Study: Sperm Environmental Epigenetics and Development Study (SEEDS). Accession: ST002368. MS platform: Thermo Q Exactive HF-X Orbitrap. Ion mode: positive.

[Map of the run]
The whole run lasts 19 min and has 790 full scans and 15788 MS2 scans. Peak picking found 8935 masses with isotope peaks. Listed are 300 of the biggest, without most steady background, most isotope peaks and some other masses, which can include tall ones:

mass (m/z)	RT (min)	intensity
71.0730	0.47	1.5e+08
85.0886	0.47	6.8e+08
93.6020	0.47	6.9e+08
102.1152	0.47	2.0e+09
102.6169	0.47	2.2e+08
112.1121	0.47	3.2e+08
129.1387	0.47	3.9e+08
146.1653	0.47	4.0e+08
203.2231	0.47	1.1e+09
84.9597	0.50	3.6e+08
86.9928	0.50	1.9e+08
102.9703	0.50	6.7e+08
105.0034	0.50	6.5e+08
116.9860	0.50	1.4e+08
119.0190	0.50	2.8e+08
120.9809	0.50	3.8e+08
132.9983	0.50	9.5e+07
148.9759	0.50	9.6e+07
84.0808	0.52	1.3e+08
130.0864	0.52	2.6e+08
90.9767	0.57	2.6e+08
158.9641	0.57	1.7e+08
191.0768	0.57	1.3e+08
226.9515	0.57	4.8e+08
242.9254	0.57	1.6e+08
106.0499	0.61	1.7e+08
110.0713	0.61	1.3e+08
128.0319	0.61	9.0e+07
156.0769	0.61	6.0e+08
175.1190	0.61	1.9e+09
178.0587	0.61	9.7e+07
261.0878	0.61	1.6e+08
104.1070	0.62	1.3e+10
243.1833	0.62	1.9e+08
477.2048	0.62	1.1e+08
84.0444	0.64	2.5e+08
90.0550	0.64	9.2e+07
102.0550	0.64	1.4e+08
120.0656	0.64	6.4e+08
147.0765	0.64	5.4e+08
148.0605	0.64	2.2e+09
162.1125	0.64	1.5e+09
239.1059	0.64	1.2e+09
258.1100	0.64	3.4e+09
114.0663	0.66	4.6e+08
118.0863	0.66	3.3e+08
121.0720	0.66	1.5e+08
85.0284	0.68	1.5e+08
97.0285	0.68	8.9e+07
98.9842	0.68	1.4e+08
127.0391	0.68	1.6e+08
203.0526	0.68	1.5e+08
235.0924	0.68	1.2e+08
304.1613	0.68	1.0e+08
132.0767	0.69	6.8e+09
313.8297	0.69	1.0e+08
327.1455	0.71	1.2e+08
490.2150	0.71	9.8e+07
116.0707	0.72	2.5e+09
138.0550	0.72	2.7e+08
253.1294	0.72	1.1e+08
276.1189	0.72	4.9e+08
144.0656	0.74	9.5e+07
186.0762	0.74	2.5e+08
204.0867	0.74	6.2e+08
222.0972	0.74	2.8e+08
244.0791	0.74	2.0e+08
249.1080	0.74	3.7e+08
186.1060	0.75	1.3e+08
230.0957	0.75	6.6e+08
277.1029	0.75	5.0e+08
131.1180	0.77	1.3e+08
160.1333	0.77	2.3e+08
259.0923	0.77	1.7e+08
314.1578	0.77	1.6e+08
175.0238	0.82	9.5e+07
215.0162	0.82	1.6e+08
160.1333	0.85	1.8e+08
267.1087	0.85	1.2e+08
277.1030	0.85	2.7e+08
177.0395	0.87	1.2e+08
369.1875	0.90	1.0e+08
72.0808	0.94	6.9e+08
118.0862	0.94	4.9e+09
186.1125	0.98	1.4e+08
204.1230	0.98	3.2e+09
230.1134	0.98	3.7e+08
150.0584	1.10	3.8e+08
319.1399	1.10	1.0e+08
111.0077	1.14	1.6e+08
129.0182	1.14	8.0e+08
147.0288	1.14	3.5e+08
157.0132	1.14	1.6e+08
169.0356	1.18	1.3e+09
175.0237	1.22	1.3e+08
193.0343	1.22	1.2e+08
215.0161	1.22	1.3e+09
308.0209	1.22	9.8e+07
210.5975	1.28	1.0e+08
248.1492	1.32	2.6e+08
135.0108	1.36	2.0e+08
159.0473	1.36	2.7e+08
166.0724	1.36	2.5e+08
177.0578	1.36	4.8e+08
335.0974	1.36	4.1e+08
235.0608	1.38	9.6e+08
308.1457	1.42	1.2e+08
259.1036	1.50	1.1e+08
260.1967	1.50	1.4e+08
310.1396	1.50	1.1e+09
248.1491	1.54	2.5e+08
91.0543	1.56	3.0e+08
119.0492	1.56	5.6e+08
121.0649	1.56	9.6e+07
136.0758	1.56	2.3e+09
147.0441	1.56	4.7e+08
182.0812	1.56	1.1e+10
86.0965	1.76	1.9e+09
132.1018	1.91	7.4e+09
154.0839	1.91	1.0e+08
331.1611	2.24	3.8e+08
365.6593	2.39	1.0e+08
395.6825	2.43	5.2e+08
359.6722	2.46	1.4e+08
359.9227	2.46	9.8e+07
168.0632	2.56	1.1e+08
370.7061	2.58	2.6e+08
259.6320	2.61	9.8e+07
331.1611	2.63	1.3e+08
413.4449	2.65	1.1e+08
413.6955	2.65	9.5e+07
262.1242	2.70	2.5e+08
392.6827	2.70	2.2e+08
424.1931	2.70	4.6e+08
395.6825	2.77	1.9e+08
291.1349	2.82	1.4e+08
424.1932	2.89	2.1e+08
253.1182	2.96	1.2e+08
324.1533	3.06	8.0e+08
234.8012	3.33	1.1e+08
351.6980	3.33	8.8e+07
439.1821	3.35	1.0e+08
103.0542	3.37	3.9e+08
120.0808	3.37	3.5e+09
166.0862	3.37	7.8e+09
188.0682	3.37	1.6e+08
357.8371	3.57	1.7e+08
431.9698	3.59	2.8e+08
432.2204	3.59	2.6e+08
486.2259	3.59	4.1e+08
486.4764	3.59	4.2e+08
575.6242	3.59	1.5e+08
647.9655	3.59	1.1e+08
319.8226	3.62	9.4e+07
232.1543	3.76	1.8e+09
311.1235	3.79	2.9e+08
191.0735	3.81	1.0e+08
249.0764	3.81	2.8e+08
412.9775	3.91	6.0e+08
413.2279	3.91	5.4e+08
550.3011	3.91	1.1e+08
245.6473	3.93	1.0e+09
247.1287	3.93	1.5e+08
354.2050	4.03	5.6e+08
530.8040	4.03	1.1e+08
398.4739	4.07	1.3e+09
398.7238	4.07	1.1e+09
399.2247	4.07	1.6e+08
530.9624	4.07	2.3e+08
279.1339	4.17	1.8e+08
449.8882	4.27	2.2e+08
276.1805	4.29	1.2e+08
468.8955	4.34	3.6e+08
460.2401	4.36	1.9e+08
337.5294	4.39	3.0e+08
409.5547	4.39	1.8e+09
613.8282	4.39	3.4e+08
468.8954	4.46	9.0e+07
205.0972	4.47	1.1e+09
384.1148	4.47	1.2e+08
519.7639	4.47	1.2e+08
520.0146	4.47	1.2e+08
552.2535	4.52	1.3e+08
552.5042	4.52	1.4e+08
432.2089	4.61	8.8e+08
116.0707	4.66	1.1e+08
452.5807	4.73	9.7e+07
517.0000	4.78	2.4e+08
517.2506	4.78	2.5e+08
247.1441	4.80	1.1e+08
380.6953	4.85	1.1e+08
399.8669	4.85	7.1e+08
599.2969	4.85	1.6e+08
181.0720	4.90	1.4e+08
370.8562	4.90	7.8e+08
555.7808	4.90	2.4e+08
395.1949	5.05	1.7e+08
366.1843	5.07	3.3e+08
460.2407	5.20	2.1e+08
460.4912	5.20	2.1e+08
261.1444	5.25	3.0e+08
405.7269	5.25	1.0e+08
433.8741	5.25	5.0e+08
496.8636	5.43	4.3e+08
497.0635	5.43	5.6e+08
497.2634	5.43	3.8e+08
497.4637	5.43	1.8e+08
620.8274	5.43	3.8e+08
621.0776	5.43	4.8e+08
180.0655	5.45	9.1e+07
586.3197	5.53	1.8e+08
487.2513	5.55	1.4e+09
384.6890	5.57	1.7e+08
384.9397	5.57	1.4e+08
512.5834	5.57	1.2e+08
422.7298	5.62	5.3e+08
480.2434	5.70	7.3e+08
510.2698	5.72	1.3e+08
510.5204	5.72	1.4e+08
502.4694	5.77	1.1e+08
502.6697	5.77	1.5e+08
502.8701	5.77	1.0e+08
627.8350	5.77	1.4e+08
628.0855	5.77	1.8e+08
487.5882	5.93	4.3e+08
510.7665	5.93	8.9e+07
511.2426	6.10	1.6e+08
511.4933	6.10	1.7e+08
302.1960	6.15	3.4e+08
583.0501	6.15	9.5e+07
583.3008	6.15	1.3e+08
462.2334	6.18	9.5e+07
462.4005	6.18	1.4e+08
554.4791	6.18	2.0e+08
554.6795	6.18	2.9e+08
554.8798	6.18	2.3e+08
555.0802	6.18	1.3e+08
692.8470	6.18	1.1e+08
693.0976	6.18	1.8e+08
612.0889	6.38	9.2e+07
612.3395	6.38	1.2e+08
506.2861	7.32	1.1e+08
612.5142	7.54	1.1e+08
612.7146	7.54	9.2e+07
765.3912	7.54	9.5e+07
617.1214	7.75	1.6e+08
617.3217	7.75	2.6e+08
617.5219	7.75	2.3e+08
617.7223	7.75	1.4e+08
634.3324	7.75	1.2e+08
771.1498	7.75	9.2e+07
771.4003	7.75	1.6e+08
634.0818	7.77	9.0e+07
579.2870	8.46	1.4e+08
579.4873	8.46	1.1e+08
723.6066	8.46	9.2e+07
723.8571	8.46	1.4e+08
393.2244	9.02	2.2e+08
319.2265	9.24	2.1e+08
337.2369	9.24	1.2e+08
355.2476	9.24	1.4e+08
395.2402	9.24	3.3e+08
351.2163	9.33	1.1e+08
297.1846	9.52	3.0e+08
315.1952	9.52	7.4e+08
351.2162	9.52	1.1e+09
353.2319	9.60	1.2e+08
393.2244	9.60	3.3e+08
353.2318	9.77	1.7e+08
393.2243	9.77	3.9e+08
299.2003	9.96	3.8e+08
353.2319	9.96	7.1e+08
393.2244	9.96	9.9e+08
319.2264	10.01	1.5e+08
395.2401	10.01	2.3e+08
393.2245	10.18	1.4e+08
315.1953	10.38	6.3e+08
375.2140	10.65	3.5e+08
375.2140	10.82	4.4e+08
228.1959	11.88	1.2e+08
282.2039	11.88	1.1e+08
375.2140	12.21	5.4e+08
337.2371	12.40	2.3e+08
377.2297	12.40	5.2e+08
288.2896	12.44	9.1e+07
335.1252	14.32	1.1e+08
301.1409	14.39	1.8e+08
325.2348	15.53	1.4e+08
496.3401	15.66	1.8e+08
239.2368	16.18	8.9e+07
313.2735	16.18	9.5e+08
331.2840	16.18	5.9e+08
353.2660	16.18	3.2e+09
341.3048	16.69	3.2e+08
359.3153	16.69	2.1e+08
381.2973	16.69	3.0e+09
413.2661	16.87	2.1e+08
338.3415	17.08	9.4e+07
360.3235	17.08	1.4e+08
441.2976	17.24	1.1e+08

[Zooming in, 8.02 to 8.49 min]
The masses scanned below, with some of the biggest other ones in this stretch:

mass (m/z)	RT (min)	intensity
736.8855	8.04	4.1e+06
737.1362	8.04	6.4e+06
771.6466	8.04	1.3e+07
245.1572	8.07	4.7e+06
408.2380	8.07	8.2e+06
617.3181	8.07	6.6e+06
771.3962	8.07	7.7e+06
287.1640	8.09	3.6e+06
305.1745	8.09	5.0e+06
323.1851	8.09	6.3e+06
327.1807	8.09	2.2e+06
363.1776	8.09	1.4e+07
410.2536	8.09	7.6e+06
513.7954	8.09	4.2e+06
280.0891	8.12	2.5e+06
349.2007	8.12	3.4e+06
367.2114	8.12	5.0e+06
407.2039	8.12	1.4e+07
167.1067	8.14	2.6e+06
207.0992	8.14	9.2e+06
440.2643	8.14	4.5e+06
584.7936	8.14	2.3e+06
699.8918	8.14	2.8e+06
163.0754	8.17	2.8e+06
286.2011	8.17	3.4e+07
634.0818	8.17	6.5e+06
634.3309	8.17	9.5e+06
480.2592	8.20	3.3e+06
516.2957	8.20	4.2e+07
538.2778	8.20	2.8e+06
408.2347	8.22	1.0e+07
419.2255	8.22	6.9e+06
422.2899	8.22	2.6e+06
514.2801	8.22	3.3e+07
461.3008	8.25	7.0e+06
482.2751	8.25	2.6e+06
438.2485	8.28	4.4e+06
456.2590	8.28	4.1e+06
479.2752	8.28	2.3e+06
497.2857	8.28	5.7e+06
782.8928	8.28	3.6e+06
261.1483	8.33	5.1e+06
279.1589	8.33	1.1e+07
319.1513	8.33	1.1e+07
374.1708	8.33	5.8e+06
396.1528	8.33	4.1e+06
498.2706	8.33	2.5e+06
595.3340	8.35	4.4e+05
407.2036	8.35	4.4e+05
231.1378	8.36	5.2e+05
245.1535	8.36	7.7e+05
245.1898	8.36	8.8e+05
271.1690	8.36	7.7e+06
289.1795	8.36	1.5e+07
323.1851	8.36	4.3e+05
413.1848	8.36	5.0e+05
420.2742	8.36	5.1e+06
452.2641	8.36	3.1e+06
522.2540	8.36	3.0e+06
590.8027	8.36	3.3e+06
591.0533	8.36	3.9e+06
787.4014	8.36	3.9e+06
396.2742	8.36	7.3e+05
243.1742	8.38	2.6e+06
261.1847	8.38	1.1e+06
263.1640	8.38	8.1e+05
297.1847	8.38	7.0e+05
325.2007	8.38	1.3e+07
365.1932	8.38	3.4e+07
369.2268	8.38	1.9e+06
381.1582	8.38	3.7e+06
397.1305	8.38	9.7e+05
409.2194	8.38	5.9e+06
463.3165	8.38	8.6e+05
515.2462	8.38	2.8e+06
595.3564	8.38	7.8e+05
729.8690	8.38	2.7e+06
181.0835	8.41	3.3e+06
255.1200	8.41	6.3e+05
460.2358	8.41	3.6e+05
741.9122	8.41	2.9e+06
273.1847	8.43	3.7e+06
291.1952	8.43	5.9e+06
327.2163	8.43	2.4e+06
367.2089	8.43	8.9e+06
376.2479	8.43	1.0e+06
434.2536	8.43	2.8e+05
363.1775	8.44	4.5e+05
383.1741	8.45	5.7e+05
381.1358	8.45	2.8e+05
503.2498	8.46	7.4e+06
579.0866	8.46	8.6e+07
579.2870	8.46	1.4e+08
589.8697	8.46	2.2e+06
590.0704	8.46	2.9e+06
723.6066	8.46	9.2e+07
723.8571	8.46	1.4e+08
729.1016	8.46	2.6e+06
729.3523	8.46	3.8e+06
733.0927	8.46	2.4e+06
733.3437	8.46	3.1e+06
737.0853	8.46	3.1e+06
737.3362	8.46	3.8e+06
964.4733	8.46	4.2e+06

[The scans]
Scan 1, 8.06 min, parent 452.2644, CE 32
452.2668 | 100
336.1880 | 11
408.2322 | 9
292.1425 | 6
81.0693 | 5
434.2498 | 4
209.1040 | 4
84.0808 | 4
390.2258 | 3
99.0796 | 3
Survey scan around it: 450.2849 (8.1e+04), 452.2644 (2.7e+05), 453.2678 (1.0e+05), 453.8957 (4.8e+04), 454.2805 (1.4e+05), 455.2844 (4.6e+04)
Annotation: Ion formula probably C24H38NO7+. A better scan would help confirm this.

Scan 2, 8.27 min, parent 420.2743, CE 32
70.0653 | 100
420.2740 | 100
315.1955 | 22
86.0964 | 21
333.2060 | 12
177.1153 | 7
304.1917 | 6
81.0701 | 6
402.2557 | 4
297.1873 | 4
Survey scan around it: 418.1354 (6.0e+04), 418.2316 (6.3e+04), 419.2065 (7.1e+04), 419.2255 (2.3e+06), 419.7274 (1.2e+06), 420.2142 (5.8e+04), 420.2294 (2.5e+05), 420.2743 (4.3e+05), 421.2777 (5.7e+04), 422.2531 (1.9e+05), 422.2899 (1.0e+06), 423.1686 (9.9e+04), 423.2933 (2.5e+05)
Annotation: Ion formula probably C24H38NO5+. The spectrum may be mixed.
Peaks:
420.2740: C24H38NO5+ (precursor)
333.2060: C20H29O4+
315.1955: C20H27O3+
304.1917: C18H26NO3+
86.0964: C5H12N+
81.0701: C6H9+
70.0653: C4H8N+

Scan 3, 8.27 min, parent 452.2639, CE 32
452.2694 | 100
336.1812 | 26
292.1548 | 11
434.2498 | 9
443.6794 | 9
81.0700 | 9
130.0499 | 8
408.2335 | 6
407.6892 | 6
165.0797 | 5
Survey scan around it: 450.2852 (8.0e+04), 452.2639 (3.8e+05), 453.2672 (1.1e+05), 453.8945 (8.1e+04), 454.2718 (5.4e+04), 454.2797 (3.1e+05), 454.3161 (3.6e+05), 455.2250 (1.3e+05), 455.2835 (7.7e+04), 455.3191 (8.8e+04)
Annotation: Small ions: 130.0499 C5H8NO3+, 81.0700 C6H9+. No formula scored well. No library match.

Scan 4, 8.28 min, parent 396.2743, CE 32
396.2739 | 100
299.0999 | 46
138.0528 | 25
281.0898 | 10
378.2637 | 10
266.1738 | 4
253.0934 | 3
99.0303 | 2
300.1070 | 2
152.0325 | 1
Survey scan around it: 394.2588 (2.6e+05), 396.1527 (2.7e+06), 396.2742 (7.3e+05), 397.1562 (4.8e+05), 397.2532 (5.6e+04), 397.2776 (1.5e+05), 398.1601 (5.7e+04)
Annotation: Ion formula probably C22H38NO5+. A better scan would help confirm this. The spectrum may be mixed.

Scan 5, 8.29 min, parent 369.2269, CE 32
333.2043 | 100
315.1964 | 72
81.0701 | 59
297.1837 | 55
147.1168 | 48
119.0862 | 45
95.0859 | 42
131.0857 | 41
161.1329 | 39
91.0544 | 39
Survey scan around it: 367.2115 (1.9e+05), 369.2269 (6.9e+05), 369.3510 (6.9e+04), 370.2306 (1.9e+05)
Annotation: The ion is C20H33O6+.
Peaks:
315.1964: C20H27O3+
161.1329: C12H17+
147.1168: C11H15+
131.0857: C10H11+
119.0862: C9H11+
95.0859: C7H11+
91.0544: C7H7+
81.0701: C6H9+

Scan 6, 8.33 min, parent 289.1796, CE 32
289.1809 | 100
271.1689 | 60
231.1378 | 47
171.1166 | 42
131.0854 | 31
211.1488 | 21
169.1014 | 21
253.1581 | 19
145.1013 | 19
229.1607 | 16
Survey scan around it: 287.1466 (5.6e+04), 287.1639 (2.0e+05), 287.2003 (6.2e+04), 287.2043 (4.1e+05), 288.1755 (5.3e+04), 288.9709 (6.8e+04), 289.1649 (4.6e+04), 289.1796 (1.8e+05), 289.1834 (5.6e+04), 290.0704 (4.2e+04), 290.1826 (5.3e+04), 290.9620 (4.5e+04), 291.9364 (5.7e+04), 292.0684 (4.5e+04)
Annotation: Mass differences fit H2O to 271.1689, 2 H2O to 253.1581. Small ions: 171.1166 C13H15+, 169.1014 C13H13+, 145.1013 C11H13+, 131.0854 C10H11+. No formula scored well. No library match.

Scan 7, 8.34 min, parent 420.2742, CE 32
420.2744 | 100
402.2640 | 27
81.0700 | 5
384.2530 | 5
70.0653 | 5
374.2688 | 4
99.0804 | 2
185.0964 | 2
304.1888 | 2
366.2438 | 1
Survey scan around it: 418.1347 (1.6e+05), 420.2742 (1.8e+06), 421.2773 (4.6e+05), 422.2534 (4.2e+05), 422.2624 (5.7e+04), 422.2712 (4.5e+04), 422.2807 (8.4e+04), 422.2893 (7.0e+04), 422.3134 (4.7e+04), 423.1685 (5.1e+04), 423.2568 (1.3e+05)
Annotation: C24H38NO5+; most likely C24H37NO5 as [M+H]+. No structure assigned.
Peaks:
420.2744: C24H38NO5+ (precursor)
402.2640: C24H36NO4+
384.2530: C24H34NO3+
374.2688: C23H36NO3+
366.2438: C24H32NO2+
185.0964: C13H13O+
99.0804: C6H11O+
81.0700: C6H9+
70.0653: C4H8N+
Possible structures for C24H37NO5 [M+H]+ (probability):
Aspochalasin E, CC1=CC2C=C(C)C(C)C3C(CC(C)C)NC(=O)C23C(=O)CC(O)C(O)C(O)CC1 14%
other 86%

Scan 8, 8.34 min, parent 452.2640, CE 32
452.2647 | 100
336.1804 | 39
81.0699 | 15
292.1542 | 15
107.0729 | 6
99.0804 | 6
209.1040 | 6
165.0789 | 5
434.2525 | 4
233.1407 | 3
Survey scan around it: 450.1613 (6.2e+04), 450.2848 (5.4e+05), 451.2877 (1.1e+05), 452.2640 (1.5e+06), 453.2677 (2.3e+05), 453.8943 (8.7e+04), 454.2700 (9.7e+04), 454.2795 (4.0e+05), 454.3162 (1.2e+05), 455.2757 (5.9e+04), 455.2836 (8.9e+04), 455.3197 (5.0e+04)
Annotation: Ion formula probably C24H38NO7+.
Peaks:
452.2647: C24H38NO7+ (precursor)
434.2525: C24H36NO6+
336.1804: C18H26NO5+
292.1542: C16H22NO4+
209.1040: C11H15NO3+•
165.0789: C9H11NO2+•
107.0729: C7H9N+•
99.0804: C6H11O+
81.0699: C6H9+

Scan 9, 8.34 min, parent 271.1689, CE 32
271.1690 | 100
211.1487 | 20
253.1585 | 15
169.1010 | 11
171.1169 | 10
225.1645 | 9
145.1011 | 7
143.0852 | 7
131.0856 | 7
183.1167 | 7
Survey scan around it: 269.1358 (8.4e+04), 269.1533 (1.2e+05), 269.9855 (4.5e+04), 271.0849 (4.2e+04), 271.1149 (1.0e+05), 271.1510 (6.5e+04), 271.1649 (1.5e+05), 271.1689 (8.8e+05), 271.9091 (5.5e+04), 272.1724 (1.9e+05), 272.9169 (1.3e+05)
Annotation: The ion is C18H23O2+.
Peaks:
271.1690: C18H23O2+ (precursor)
253.1585: C18H21O+
225.1645: C17H21+
211.1487: C16H19+
183.1167: C14H15+
171.1169: C13H15+
169.1010: C13H13+
145.1011: C11H13+
143.0852: C11H11+
131.0856: C10H11+

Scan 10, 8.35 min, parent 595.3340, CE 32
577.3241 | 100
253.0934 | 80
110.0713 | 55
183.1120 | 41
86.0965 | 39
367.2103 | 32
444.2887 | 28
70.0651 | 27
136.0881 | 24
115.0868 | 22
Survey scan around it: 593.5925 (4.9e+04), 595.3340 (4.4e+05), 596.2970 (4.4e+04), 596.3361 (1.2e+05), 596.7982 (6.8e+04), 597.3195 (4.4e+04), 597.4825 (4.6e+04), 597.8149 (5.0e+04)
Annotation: Mass differences fit H2O to 577.3241. Small ions: 115.0868 C5H11N2O+, 110.0713 C5H8N3+, 86.0965 C5H12N+, 70.0651 C4H8N+. No formula scored well. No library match.

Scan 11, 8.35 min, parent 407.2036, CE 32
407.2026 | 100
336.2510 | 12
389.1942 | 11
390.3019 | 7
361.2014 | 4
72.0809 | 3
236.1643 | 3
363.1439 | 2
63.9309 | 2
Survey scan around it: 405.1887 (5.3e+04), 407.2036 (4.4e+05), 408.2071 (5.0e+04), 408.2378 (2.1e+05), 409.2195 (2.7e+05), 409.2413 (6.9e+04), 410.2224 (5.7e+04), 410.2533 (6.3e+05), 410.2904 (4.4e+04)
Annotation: Mass differences fit H2O to 389.1942. Small ions: 72.0809 C4H10N+. No formula scored well. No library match.

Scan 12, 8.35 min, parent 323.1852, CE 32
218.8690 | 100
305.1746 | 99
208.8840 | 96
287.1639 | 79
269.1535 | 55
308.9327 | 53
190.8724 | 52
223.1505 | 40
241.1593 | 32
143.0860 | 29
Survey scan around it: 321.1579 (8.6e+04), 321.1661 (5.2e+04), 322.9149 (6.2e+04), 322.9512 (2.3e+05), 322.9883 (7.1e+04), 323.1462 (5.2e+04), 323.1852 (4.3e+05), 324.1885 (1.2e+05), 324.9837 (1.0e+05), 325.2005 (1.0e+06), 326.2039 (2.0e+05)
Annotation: Ion formula probably C18H27O5+.

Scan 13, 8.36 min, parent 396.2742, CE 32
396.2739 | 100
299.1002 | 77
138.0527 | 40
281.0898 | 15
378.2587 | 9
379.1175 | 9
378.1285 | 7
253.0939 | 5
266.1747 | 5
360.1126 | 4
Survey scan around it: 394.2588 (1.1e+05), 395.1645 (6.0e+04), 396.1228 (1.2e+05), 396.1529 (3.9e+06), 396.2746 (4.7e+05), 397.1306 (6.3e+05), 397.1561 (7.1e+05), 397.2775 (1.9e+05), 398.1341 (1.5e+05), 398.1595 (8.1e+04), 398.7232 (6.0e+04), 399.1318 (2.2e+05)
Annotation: Ion formula probably C22H38NO5+. A better scan would help confirm this. The spectrum may be mixed.

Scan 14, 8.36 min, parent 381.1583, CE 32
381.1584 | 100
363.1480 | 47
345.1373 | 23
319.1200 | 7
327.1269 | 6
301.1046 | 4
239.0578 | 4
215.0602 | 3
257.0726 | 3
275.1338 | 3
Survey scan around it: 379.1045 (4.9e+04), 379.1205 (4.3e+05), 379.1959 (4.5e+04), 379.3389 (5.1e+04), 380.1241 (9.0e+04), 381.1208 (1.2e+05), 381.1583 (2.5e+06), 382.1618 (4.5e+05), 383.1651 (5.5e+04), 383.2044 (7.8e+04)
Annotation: Mass differences fit H2O to 363.1480, 2 H2O to 345.1373, 3 H2O to 327.1269. No formula scored well. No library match.

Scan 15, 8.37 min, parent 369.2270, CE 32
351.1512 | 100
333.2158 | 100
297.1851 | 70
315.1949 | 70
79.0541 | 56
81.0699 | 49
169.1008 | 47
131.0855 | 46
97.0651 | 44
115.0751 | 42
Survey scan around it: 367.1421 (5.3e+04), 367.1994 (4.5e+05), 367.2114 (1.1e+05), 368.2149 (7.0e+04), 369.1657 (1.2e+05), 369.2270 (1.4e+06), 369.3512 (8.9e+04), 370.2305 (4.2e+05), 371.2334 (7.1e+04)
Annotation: The ion is C20H33O6+. This ion alone may not settle the call.
Peaks:
315.1949: C20H27O3+
297.1851: C20H25O2+
169.1008: C13H13+
131.0855: C10H11+
115.0751: C6H11O2+
97.0651: C6H9O+
81.0699: C6H9+
79.0541: C6H7+

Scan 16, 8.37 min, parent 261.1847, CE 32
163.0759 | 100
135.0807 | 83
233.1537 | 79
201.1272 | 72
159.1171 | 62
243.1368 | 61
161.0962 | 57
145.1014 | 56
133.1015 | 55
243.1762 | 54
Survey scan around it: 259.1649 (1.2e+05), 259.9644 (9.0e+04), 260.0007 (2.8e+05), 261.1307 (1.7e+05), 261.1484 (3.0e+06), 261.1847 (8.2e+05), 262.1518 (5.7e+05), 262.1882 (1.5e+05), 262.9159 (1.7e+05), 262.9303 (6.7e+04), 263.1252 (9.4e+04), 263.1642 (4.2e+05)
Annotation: Mass differences fit C2H4 to 233.1537. Ranked ion formulas (unconfirmed): C17H25O2+ 0.94. If C17H25O2+: assigned ions: 233.1537 C15H21O2+, 201.1272 C14H17O+, 163.0759 C10H11O2+, 161.0962 C11H13O+, 159.1171 C12H15+, 145.1014 C11H13+, 135.0807 C9H11O+, 133.1015 C10H13+. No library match. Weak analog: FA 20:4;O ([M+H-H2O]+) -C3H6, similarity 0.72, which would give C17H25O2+. The spectrum may be mixed.

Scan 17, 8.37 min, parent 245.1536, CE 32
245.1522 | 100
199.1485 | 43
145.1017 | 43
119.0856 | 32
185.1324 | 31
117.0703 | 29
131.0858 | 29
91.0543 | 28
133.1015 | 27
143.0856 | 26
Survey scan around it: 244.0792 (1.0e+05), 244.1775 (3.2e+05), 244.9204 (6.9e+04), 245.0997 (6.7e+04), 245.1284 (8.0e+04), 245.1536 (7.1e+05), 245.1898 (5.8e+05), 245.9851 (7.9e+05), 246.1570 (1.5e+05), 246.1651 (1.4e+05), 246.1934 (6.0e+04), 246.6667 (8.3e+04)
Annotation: Mass differences fit CH2O2 to 199.1485, C2H4O2 to 185.1324. Small ions: 145.1017 C11H13+, 143.0856 C11H11+, 133.1015 C10H13+, 131.0858 C10H11+, 119.0856 C9H11+, 117.0703 C9H9+, 91.0543 C7H7+. No formula scored well. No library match. The spectrum may be mixed.

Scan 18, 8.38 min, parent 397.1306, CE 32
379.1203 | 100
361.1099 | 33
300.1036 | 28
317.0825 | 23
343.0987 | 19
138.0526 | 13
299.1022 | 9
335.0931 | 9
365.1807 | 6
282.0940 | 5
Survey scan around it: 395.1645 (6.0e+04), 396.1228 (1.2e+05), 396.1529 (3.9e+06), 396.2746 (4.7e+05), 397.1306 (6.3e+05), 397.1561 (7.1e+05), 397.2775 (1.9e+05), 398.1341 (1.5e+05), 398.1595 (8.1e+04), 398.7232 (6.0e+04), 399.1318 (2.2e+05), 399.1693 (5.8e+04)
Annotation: Mass differences fit H2O to 379.1203, 2 H2O to 361.1099. No formula scored well. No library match. The spectrum may be mixed.

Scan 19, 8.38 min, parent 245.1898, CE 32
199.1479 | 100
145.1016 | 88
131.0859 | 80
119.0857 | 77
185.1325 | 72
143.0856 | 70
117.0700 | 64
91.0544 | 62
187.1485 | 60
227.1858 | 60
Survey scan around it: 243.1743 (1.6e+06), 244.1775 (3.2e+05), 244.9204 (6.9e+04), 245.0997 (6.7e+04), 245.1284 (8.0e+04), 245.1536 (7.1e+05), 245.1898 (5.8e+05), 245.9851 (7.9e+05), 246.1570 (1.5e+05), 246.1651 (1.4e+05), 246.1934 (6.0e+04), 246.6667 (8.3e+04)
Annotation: Mass differences fit C2H6O to 199.1479. Small ions: 145.1016 C11H13+, 143.0856 C11H11+, 131.0859 C10H11+, 119.0857 C9H11+, 117.0700 C9H9+, 91.0544 C7H7+. No formula scored well. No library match. The spectrum may be mixed.

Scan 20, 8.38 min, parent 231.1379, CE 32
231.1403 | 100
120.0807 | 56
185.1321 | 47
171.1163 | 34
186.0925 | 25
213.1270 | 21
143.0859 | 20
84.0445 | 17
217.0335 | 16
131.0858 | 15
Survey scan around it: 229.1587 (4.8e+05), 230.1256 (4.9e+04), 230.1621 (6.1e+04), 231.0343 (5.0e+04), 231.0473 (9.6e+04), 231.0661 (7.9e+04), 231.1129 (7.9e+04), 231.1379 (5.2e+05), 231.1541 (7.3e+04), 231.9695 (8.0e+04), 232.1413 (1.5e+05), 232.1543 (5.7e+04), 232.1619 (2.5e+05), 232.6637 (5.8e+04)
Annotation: Mass differences fit H2O to 213.1270, CH2O2 to 185.1321, C2H4O2 to 171.1163. Small ions: 143.0859 C11H11+, 131.0858 C10H11+. No formula scored well. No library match.

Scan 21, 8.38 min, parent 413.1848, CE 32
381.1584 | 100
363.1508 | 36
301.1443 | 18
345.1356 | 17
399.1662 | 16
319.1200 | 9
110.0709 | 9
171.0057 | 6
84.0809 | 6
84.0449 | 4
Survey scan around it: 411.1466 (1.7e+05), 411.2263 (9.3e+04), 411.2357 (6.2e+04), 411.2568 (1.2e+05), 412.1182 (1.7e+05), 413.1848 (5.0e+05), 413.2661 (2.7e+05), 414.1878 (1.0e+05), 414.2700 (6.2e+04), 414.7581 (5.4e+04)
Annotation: Mass differences fit CH4O to 381.1584. Small ions: 110.0709 C5H8N3+, 84.0809 C5H10N+. No formula scored well. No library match.

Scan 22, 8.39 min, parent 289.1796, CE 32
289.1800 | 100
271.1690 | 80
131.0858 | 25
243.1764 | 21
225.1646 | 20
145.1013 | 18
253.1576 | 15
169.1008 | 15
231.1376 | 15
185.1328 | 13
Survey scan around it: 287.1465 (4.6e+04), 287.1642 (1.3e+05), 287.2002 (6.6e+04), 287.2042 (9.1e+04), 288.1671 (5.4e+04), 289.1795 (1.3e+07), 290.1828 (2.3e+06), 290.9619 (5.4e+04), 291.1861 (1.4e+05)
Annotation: The ion is C18H25O3+.
Peaks:
289.1800: C18H25O3+ (precursor)
271.1690: C18H23O2+
231.1376: C15H19O2+
225.1646: C17H21+
185.1328: C14H17+
169.1008: C13H13+
145.1013: C11H13+
131.0858: C10H11+

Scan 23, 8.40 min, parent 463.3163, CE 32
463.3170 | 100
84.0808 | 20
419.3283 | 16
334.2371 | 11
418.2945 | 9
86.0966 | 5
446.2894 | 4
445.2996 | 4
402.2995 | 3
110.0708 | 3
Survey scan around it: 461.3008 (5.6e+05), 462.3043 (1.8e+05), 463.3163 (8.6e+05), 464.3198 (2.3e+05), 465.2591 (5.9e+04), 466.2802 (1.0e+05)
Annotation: Ion formula probably C26H43N2O5+.
Peaks:
463.3170: C26H43N2O5+ (precursor)
446.2894: C26H40NO5+
419.3283: C25H43N2O3+
418.2945: C25H40NO4+
402.2995: C25H40NO3+
334.2371: C20H32NO3+
86.0966: C5H12N+
84.0808: C5H10N+

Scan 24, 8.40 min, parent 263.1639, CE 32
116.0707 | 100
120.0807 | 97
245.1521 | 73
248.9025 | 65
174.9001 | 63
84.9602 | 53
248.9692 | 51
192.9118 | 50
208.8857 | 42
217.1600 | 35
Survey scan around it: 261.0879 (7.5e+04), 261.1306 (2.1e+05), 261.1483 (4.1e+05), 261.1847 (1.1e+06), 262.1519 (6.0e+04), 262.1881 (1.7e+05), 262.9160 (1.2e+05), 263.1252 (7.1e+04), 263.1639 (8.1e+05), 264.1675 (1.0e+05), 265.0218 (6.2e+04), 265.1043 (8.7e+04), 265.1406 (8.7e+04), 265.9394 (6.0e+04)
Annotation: No formula scored well. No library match.

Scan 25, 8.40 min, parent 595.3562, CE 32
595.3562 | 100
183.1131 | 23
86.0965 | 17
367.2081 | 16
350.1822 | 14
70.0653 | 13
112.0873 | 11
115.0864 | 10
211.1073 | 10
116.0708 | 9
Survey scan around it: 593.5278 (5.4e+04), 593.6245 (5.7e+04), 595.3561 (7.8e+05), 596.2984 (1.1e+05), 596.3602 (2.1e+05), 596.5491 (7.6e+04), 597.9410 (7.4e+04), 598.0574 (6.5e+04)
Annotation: Ranked ion formulas (unconfirmed): C26H51N4O11+ 0.65. If C26H51N4O11+: peaks explained: 367.2081 C15H31N2O8+, 350.1822 C15H28NO8+, 211.1073 C10H15N2O3+, 183.1131 C9H15N2O2+, 116.0708 C5H10NO2+, 115.0864 C5H11N2O+, 112.0873 C5H10N3+, 86.0965 C5H12N+, 70.0653 C4H8N+. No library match.

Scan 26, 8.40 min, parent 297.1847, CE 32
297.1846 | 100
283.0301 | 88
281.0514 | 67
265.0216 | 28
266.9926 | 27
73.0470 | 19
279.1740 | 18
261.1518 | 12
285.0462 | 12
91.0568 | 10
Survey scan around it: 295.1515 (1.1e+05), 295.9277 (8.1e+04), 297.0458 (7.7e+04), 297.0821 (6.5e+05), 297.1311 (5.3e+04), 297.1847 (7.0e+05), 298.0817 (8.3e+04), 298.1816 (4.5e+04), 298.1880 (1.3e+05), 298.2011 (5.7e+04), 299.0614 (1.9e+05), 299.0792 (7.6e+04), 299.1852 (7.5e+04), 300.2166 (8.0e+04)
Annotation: Appears at about the same time as scan 15, whose fragments include this mass, so it may be a piece broken off in the ion source. From this scan alone: The ion is C20H25O2+. May be an in-source fragment. Some main peaks are unassigned, so the spectrum may be mixed. The spectrum may be mixed.

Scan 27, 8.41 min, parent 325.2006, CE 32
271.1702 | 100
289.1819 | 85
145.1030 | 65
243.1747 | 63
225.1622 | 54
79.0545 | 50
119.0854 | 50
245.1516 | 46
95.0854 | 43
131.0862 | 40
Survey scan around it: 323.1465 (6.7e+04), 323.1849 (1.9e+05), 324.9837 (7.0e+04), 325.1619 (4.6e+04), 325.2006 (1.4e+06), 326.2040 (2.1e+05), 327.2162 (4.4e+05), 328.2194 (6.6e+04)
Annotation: The ion is C18H29O5+.
Peaks:
271.1702: C18H23O2+
243.1747: C17H23O+
131.0862: C10H11+
119.0854: C9H11+
95.0854: C7H11+
79.0545: C6H7+

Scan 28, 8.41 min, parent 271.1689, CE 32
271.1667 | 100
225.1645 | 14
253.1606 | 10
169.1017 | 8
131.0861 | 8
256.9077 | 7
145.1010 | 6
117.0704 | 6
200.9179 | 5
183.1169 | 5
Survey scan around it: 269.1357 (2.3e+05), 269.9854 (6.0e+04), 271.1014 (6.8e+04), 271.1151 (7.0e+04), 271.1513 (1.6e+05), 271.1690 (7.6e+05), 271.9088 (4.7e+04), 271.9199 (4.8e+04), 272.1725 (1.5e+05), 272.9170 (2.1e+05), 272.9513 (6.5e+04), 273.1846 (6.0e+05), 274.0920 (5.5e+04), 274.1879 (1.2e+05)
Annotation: Comes out with scan 22, which has this ion among its fragments, so it may be a piece formed before the scan. From this scan alone: Mass differences fit CH2O2 to 225.1645. Small ions: 169.1017 C13H13+, 145.1010 C11H13+, 131.0861 C10H11+, 117.0704 C9H9+. No formula scored well. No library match.

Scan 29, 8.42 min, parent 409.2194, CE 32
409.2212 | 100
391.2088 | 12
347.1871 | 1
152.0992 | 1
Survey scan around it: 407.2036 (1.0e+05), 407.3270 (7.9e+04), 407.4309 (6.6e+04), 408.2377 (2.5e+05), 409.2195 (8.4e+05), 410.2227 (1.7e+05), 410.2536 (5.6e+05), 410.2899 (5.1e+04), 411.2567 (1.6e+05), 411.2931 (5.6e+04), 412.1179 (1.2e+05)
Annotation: Ion formula probably C20H34NaO7+.
Peaks:
409.2212: C20H34NaO7+ (precursor)
391.2088: C20H32NaO6+
Possible structures for C20H34O7 [M+Na]+ (probability):
Rhodojaponin VI, CC1(O)CC23CC(O)C4(O)C(C(O)C(O)C4(C)C)C(C)(O)C2CCC1C3O 26%
Kalmitoxin I, CC1(O)CC23C(O)C1CCC2C(C)(O)C1CC(O)C(C)(C)C1(O)C(O)C3O 4%
CC1(O)CC2(O)CC(O)C3(O)C(C(O)C(O)C3(C)C)C(C)(O)C3CCC1C32 3%
other 67%

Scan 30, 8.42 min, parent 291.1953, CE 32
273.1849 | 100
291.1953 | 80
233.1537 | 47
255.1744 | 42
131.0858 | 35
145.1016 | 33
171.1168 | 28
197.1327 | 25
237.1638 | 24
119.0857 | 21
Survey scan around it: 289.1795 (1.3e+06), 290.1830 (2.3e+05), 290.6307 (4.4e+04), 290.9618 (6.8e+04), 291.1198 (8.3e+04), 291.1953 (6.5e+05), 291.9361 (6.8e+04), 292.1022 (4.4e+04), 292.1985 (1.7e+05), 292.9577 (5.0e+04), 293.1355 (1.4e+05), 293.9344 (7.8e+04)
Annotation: The ion is C18H27O3+.
Peaks:
291.1953: C18H27O3+ (precursor)
273.1849: C18H25O2+
255.1744: C18H23O+
237.1638: C18H21+
233.1537: C15H21O2+
197.1327: C15H17+
171.1168: C13H15+
145.1016: C11H13+
131.0858: C10H11+
119.0857: C9H11+

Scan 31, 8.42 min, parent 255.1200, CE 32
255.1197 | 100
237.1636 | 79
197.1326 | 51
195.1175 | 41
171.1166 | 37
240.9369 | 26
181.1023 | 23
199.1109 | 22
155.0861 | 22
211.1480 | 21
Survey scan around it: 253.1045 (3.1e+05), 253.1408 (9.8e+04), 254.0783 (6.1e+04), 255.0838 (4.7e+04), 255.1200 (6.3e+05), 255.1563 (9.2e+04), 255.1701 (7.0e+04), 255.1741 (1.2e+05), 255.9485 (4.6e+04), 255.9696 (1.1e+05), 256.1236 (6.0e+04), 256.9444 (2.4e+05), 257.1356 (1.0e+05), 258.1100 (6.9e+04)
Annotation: Reads as calcium adduct ion (CaC11H23N2S+).

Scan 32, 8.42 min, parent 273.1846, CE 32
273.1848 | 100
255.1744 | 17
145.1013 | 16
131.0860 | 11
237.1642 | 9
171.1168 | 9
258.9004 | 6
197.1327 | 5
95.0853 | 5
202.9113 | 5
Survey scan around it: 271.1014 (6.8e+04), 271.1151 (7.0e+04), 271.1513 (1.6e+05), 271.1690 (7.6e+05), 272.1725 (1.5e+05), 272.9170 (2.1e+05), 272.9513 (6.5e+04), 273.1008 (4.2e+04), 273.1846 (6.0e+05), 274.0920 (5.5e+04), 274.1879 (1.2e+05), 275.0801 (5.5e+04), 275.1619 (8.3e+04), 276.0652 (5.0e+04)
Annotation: The ion is C18H25O2+.
Peaks:
273.1848: C18H25O2+ (precursor)
255.1744: C18H23O+
237.1642: C18H21+
197.1327: C15H17+
171.1168: C13H15+
145.1013: C11H13+
131.0860: C10H11+
95.0853: C7H11+

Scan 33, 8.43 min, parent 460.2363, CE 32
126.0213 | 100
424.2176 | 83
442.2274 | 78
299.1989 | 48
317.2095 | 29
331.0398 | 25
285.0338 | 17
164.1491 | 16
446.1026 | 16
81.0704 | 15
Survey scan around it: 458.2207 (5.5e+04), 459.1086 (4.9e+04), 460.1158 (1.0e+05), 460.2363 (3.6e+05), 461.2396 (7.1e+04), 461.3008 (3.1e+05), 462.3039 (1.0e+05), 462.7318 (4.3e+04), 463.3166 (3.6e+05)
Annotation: Ion formula probably C22H38NO7S+.

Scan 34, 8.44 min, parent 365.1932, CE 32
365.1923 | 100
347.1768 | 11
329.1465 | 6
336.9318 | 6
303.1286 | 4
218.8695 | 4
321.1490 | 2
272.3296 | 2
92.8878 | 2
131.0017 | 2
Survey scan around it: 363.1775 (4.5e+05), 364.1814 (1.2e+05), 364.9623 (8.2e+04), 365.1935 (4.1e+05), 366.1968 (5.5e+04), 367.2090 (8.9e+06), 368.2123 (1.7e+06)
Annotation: Ion formula probably C18H30NaO6+. A better scan would help confirm this.

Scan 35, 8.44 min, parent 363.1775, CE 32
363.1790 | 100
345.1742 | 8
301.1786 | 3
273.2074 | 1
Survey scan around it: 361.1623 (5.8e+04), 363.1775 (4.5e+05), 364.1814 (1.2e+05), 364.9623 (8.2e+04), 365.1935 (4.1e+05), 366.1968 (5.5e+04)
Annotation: Ion formula probably C18H28NaO6+.

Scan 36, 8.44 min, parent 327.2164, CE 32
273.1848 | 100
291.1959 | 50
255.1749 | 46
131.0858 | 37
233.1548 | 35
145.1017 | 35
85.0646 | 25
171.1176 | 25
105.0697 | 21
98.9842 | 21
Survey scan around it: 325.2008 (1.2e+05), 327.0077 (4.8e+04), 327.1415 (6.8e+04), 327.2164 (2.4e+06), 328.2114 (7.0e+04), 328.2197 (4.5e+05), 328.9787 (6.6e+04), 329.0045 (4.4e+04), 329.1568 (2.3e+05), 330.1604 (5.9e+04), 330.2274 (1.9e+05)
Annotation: C18H31O5+; most likely C18H30O5 as [M+H]+. No structure assigned.
Peaks:
291.1959: C18H27O3+
273.1848: C18H25O2+
255.1749: C18H23O+
171.1176: C13H15+
145.1017: C11H13+
131.0858: C10H11+
105.0697: C8H9+
85.0646: C5H9O+

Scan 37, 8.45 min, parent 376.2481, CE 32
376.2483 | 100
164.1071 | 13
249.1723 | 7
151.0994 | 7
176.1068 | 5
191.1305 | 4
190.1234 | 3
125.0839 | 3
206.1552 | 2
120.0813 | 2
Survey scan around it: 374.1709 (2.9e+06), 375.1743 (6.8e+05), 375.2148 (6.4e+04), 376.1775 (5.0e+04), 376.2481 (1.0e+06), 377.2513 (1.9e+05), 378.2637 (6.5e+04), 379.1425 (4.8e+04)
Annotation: The ion is C22H34NO4+.
Peaks:
376.2483: C22H34NO4+ (precursor)
249.1723: C15H23NO2+•
191.1305: C12H17NO+•
190.1234: C12H16NO+
176.1068: C11H14NO+
164.1071: C10H14NO+
151.0994: C9H13NO+•
120.0813: C8H10N+

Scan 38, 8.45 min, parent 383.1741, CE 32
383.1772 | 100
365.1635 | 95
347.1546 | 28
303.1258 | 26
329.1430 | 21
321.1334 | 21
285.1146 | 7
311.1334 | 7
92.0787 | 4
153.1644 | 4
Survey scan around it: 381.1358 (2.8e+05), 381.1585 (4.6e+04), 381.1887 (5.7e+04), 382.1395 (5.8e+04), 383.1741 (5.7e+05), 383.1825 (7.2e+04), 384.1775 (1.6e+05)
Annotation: Mass differences fit H2O to 365.1635, 3 H2O to 329.1430. No formula scored well. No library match.

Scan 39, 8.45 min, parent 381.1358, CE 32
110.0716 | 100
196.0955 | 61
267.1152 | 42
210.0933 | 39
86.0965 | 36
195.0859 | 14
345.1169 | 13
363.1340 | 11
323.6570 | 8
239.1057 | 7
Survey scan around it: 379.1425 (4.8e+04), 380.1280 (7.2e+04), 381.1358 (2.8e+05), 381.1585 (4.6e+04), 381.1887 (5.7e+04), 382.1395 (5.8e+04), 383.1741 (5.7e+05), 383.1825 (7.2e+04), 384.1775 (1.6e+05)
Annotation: Small ions: 110.0716 C5H8N3+, 86.0965 C5H12N+. No formula scored well. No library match.

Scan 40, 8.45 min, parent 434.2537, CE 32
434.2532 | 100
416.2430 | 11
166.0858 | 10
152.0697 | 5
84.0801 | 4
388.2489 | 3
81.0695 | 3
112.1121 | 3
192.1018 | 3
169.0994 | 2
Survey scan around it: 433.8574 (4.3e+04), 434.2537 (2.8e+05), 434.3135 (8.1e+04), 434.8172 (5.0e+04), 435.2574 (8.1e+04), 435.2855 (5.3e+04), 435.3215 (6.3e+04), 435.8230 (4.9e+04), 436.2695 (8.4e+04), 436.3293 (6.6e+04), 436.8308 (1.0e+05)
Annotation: Ion formula probably C24H36NO6+.
Peaks:
434.2532: C24H36NO6+ (precursor)
416.2430: C24H34NO5+
388.2489: C23H34NO4+
192.1018: C11H14NO2+
166.0858: C9H12NO2+
112.1121: C7H14N+
84.0801: C5H10N+
81.0695: C6H9+

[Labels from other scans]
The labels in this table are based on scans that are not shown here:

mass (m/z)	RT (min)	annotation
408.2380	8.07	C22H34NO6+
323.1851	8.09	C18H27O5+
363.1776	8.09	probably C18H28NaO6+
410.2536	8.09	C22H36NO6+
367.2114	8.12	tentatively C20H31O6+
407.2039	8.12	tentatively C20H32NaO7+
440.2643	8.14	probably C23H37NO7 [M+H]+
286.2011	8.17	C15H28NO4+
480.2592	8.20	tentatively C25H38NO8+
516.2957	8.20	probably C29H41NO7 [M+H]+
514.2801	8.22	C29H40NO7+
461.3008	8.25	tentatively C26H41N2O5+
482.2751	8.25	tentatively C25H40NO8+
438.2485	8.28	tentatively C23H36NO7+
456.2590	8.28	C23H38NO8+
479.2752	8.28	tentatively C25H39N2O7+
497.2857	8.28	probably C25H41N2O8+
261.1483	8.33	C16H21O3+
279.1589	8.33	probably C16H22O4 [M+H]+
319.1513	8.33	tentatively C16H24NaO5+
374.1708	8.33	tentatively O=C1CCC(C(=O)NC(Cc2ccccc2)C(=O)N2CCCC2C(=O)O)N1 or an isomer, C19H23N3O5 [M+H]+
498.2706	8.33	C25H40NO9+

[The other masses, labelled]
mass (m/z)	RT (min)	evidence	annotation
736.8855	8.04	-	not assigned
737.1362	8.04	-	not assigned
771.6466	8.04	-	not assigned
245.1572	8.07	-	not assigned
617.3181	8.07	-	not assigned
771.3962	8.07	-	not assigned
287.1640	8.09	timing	probably [M+H-2H2O]+ of the molecule that gives 323.1851 (C18H26O5)
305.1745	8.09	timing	probably [M+H-H2O]+ of the molecule that gives 323.1851 (C18H26O5)
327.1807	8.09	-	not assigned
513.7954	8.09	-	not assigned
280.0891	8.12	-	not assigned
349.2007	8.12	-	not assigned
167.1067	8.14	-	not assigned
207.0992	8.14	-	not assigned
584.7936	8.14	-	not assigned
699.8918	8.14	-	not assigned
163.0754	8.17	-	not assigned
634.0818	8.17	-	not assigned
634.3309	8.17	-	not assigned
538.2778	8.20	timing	probably [M+Na]+ of the molecule that gives 516.2957 (C29H41NO7)
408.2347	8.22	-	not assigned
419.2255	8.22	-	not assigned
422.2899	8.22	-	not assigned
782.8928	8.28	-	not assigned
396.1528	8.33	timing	probably [M+Na]+ of the molecule that gives 374.1708 (C19H23N3O5)
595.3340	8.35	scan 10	not assigned
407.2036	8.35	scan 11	not assigned
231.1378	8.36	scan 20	not assigned
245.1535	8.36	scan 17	not assigned
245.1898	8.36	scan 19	not assigned
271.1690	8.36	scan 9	C18H23O2+
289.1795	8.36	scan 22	C18H25O3+
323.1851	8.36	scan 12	tentatively C18H27O5+
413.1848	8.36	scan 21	not assigned
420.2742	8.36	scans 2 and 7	probably C24H37NO5 [M+H]+
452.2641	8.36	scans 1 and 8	tentatively C24H38NO7+
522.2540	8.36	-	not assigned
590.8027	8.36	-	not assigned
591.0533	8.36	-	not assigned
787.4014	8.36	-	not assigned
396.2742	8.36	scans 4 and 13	tentatively C22H38NO5+ (the spectrum may be mixed)
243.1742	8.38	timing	probably an in-source fragment of the molecule that gives 325.2007 (C18H29O5+)
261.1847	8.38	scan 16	not assigned
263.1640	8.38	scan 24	not assigned
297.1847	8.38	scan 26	probably C20H25O2+ (the spectrum may be mixed)
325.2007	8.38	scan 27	C18H29O5+
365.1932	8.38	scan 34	tentatively C18H30NaO6+
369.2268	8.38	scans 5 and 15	C20H33O6+
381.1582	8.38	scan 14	not assigned
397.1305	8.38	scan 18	not assigned
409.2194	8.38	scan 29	tentatively C20H34NaO7+
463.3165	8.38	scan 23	tentatively C26H43N2O5+
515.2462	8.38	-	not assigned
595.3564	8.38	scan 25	not assigned
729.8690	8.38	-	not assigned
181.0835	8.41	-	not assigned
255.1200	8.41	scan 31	probably a calcium adduct ion
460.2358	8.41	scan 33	tentatively C22H38NO7S+
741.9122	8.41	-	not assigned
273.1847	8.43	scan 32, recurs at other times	C18H25O2+ (perhaps background, or a peak's tail)
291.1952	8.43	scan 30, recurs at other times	C18H27O3+ (perhaps background, or a peak's tail)
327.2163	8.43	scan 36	probably C18H30O5 [M+H]+
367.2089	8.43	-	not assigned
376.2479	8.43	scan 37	C22H34NO4+
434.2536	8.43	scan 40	tentatively C24H36NO6+
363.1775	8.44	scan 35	tentatively C18H28NaO6+
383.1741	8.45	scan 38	not assigned
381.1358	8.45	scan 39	not assigned
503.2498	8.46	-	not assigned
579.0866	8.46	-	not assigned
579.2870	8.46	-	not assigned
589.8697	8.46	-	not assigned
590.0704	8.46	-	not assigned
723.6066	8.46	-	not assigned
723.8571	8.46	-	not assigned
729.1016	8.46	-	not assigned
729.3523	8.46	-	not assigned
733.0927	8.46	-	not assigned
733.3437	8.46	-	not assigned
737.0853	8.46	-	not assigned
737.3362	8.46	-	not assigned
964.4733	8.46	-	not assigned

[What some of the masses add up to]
- At 8.09 min, 3 masses probably come from one molecule, C18H26O5: 323.1851 [M+H]+, 305.1745 [M+H-H2O]+ and 287.1640 [M+H-2H2O]+.
- At 8.20 min, 2 masses probably come from one molecule, C29H41NO7: 516.2957 [M+H]+ and 538.2778 [M+Na]+.
- At 8.33 min, 2 masses probably come from one molecule, tentatively O=C1CCC(C(=O)NC(Cc2ccccc2)C(=O)N2CCCC2C(=O)O)N1 or an isomer (C19H23N3O5): 374.1708 [M+H]+ and 396.1528 [M+Na]+.